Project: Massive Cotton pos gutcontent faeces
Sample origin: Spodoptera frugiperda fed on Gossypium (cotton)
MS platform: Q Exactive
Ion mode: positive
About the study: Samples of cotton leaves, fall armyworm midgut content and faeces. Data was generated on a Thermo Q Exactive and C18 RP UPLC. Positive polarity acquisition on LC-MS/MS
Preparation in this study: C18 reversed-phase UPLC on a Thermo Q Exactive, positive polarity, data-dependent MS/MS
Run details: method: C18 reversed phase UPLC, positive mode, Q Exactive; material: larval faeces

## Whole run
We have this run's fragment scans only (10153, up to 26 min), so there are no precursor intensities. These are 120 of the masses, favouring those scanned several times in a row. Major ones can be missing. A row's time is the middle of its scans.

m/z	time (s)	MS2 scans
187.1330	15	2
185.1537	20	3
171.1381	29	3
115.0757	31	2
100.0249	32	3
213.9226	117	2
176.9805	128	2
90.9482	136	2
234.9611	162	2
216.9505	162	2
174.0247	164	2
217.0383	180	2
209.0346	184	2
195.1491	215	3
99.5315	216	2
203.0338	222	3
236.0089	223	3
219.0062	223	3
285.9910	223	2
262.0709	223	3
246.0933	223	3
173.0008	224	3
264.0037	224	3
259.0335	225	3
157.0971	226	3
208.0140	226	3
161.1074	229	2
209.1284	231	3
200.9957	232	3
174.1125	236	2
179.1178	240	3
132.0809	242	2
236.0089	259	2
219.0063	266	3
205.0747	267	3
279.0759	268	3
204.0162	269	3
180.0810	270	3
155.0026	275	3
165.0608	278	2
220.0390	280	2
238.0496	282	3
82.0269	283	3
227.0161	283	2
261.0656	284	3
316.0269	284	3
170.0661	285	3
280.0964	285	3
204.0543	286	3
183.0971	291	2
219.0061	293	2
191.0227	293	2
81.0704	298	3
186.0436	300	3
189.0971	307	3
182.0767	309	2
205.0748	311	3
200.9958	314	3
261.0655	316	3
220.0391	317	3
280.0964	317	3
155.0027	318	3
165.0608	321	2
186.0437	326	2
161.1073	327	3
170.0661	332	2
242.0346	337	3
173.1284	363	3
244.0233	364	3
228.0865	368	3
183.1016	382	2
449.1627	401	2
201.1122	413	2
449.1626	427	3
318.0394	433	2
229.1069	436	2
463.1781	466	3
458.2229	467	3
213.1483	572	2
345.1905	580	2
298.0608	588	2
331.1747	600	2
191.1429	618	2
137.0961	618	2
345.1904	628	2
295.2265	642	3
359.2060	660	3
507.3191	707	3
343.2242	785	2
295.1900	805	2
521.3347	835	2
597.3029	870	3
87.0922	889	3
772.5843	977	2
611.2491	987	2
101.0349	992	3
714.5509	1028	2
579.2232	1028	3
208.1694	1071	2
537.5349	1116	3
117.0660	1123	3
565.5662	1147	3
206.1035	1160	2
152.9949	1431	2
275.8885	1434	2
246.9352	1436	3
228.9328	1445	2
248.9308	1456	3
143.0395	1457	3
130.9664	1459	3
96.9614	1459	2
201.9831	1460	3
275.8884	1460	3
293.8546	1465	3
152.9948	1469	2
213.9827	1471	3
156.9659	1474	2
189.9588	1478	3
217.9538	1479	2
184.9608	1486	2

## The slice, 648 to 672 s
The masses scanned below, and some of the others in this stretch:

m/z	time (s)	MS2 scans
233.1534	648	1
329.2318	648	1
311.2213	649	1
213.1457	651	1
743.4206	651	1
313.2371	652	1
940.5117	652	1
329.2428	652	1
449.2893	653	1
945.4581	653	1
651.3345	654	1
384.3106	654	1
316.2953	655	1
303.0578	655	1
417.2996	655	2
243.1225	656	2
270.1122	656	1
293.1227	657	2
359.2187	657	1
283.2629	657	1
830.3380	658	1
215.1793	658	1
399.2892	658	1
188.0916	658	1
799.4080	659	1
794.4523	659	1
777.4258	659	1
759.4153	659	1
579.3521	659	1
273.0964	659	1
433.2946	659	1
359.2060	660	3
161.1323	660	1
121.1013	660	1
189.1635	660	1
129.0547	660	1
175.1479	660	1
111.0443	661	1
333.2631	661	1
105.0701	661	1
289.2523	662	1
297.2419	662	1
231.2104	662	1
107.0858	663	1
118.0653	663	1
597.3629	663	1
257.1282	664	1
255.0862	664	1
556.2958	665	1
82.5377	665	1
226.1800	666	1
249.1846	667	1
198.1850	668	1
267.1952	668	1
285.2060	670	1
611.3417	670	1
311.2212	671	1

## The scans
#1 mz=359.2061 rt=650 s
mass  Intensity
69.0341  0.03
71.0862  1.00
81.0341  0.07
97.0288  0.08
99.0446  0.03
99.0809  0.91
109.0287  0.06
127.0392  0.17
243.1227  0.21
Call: Ion formula C18H31O7+; adduct and structure open.

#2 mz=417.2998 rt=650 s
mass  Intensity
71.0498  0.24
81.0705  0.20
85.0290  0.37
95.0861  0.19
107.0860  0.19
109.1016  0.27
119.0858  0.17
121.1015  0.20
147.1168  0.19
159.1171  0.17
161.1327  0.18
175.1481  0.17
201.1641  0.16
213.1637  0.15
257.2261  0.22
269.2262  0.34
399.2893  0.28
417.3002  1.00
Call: Ion formula C26H41O4+; adduct and structure open.

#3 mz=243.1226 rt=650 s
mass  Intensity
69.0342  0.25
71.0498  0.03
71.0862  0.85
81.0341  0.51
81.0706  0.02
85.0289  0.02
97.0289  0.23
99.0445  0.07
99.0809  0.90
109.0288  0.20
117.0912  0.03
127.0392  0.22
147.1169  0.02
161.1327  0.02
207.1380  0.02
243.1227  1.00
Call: Ion formula C12H19O5+; adduct and structure open.

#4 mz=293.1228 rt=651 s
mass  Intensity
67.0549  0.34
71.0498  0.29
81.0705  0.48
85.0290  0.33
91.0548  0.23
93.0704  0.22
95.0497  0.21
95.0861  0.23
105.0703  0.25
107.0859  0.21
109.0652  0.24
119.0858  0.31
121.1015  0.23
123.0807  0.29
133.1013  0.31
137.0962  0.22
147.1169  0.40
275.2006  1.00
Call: Ion formula C12H21O8+; adduct and structure open. This scan alone may not settle the call.
Ranked candidates for C12H22O9 [M+H-H2O]+:
alpha-Rha-(1->2)-Rha, CC1OC(OC2C(O)OC(C)C(O)C2O)C(O)C(O)C1O: 0.20
CC1OC(OC2C(C)OC(O)C(O)C2O)C(O)C(O)C1O: 0.03
not listed: 0.77

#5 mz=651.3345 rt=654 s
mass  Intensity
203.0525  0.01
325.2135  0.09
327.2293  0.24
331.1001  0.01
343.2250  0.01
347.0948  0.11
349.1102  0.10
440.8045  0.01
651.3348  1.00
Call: Ion C32H52NaO12+, likely [M+Na]+ of C32H52O12; structure open. Likely class: Prenol lipids.

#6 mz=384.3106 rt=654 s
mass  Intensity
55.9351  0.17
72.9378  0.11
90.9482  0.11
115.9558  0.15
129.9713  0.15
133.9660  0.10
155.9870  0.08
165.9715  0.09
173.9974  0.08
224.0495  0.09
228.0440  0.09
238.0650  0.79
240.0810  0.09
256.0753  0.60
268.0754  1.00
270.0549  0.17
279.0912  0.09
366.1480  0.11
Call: No confident match or formula.

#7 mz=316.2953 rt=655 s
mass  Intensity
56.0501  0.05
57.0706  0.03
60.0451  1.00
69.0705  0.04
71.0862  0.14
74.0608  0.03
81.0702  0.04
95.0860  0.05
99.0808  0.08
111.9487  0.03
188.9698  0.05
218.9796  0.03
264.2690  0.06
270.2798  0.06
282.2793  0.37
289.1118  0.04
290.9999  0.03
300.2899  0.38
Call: By mass alone: 99.0808 C6H11O+, 95.0860 C7H11+, 71.0862 C5H11+, 60.0451 C2H6NO+, 56.0501 C3H6N+.

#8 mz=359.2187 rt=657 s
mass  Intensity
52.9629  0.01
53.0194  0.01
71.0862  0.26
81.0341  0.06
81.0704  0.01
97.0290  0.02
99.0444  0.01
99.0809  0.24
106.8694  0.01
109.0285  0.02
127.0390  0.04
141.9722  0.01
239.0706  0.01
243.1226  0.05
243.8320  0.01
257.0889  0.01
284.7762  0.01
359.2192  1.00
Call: Ion formula probably C20H32NaO4+.

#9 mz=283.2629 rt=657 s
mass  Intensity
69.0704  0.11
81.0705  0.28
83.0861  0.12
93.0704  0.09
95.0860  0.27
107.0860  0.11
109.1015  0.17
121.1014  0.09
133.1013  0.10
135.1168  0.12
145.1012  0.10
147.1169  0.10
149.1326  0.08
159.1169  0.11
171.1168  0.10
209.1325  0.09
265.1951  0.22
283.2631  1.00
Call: Ion formula C18H35O2+; adduct and structure open.

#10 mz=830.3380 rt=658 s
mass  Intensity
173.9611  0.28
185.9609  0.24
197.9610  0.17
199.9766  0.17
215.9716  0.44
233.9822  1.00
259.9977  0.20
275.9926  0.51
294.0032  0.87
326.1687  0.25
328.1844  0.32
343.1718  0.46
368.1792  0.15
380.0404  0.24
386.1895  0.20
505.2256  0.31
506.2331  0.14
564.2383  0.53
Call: Precursor loses C12H20O10 to 506.2331.

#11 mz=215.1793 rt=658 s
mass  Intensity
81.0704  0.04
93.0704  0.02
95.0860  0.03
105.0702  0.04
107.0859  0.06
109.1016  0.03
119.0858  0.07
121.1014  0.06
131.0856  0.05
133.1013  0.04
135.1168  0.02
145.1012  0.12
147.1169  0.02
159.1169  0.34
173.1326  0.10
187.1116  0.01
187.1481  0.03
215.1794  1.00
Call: Ion formula C16H23+; adduct and structure open.

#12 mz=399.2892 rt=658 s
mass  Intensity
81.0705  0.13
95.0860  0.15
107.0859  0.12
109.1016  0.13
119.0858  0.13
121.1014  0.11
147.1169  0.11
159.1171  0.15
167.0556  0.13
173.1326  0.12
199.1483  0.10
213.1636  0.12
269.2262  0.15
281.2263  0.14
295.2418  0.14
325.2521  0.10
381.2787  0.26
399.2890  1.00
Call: Ion formula C26H39O3+; adduct and structure open. Likely class: Steroids and steroid derivatives.

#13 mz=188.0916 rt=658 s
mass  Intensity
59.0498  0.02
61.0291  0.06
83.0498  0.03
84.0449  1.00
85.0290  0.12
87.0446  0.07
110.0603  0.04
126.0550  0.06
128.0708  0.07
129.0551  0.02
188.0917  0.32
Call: Ion formula C8H14NO4+; adduct and structure open. Likely class: Organooxygen compounds.

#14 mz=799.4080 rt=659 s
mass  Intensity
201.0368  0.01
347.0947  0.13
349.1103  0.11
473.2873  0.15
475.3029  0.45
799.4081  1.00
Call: Precursor loses C12H20O10 to 475.3029. Likely Hexsose + Hexsose-deoxyHexose + C20H32, C=CC(C)(CCC=C(C)CCC=C(C)CCC=C(C)COC1OC(CO)C(O)C(O)C1O)OC1OC(CO)C(OC2OC(C)C(O)C(O)C2O)C(O)C1O or a close isomer (C38H64O16, [M+Na]+). Likely class: Prenol lipids.
Ranked candidates for C38H64O16 [M+Na]+:
Hexsose + Hexsose-deoxyHexose + C20H32, C=CC(C)(CCC=C(C)CCC=C(C)CCC=C(C)COC1OC(CO)C(O)C(O)C1O)OC1OC(CO)C(OC2OC(C)C(O)C(O)C2O)C(O)C1O: 0.07
C=CC(C)(CCC=C(C)CCC=C(C)CCC=C(C)COC1OC(COC2OC(C)C(O)C(O)C2O)C(O)C(O)C1O)OC1OC(CO)C(O)C(O)C1O: 0.07
not listed: 0.86

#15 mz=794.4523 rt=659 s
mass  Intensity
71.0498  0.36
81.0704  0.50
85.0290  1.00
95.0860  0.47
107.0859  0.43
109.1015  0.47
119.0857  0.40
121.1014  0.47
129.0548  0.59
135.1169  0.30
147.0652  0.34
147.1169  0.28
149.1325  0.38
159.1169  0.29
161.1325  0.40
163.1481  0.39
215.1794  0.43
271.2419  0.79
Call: Appears at about the same time as scan 14, and together they fit one molecule, C38H64O16, as [M+Na]+ there and [M+NH4]+ here. That would make the ion C38H68NO16+.

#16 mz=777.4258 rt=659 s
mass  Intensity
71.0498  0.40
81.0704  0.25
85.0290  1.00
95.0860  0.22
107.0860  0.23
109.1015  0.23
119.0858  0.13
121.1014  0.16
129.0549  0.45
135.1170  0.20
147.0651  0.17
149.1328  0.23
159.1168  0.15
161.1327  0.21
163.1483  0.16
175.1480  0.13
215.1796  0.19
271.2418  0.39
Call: Comes out with scan 14, and the two masses fit one molecule, C38H64O16, as [M+Na]+ there and [M+H]+ here. That would make the ion C38H65O16+.

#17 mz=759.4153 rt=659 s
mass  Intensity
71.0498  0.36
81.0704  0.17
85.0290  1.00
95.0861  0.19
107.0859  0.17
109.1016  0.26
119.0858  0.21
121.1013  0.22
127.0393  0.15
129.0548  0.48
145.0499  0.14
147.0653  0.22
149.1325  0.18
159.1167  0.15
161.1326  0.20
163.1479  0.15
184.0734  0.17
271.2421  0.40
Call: Ion C38H63O15+, likely [M+H]+ of C38H62O15; structure open. Likely class: Prenol lipids.

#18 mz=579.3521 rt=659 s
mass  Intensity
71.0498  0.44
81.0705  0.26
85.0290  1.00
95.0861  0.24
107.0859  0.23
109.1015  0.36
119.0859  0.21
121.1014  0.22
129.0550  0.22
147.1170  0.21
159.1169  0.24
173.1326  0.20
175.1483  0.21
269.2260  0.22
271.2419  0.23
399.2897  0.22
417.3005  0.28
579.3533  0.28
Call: Ion formula C32H51O9+; adduct and structure open.

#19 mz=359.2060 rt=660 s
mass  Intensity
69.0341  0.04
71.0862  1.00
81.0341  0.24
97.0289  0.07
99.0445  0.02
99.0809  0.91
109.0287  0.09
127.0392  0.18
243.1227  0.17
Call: Ion formula probably C18H31O7+. Another ion of the same compound would help confirm this.

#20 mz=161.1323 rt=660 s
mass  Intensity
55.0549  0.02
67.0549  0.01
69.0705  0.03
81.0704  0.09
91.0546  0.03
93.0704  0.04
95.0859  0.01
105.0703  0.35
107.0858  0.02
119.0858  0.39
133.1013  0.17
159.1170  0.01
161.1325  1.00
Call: Ion formula C12H17+; adduct and structure open.

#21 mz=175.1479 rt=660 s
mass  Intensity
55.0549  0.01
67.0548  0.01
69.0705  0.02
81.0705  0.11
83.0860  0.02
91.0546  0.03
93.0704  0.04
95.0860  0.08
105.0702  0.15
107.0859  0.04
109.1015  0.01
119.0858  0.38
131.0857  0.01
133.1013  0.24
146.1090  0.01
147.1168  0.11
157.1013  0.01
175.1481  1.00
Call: Ion formula C13H19+; adduct and structure open.

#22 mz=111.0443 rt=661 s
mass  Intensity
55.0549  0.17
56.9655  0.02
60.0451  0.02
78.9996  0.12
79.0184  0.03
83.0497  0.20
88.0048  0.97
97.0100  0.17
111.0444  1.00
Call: Precursor loses CO to 83.0497. Ion formula C6H7O2+; adduct and structure open. May be an in-source fragment.

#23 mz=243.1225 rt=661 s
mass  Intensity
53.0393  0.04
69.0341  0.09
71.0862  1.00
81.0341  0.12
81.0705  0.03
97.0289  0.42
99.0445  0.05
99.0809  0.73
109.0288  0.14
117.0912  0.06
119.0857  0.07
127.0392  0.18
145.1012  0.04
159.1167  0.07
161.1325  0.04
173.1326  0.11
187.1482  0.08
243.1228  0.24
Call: Ion formula C12H19O5+; adduct and structure open.

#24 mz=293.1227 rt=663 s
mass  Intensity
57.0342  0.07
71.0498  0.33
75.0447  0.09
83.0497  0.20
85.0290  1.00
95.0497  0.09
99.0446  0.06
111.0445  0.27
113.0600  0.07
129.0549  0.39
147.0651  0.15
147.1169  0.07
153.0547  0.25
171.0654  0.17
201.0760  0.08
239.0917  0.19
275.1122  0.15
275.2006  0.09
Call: Ion formula C12H21O8+; adduct and structure open.

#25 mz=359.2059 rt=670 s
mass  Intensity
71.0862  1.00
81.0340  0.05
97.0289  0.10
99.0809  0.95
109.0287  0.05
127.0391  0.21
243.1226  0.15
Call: Ion formula C18H31O7+; adduct and structure open.

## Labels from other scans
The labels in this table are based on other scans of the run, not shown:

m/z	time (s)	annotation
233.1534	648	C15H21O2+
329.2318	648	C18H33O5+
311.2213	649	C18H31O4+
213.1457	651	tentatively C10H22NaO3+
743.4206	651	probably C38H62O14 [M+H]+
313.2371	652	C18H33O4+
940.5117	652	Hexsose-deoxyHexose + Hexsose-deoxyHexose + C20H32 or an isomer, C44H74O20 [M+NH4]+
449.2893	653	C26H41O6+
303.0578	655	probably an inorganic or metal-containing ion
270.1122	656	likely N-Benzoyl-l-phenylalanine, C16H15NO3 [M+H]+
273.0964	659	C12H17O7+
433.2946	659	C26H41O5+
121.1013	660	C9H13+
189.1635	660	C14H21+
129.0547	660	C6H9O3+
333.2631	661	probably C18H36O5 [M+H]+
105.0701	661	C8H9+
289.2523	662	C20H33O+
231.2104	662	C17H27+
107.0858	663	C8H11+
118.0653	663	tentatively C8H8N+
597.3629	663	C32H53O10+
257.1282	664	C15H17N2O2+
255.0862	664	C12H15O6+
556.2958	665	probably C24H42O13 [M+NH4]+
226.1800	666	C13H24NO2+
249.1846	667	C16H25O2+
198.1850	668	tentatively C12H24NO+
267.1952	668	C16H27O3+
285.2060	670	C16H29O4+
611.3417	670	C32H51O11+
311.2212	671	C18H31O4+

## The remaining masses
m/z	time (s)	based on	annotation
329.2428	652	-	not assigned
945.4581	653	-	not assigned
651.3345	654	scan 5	probably C32H52O12 [M+Na]+
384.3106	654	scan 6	not assigned
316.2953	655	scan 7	not assigned
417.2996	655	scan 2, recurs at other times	C26H41O4+ (perhaps background, or a peak's tail)
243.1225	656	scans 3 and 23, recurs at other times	C12H19O5+ (perhaps background, or a peak's tail)
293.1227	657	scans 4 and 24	probably C12H21O8+
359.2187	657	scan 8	tentatively C20H32NaO4+
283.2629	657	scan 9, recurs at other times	C18H35O2+ (perhaps background, or a peak's tail)
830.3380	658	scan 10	not assigned
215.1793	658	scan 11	C16H23+
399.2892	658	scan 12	C26H39O3+
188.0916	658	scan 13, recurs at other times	C8H14NO4+ (perhaps background, or a peak's tail)
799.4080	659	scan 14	likely Hexsose + Hexsose-deoxyHexose + C20H32 or an isomer, C38H64O16 [M+Na]+
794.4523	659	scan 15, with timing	probably [M+NH4]+ of the molecule that gives 799.4080 (likely Hexsose + Hexsose-deoxyHexose + C20H32 or an isomer)
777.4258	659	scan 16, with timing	probably [M+H]+ of the molecule that gives 799.4080 (likely Hexsose + Hexsose-deoxyHexose + C20H32 or an isomer)
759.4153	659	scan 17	probably C38H62O15 [M+H]+
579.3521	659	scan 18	C32H51O9+
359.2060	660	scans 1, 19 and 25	C18H31O7+
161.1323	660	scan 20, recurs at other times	C12H17+ (perhaps background, or a peak's tail)
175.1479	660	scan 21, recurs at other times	C13H19+ (perhaps background, or a peak's tail)
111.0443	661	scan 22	probably C6H7O2+
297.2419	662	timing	probably [M+H-2H2O]+ of the molecule that gives 333.2631 (C18H36O5)
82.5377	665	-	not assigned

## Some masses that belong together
- At 659 s, 3 masses probably come from one molecule, likely Hexsose + Hexsose-deoxyHexose + C20H32 or an isomer (C38H64O16): 799.4080 [M+Na]+, 777.4258 [M+H]+ and 794.4523 [M+NH4]+.
- At 661 s, 2 masses probably come from one molecule, C18H36O5: 333.2631 [M+H]+ and 297.2419 [M+H-2H2O]+.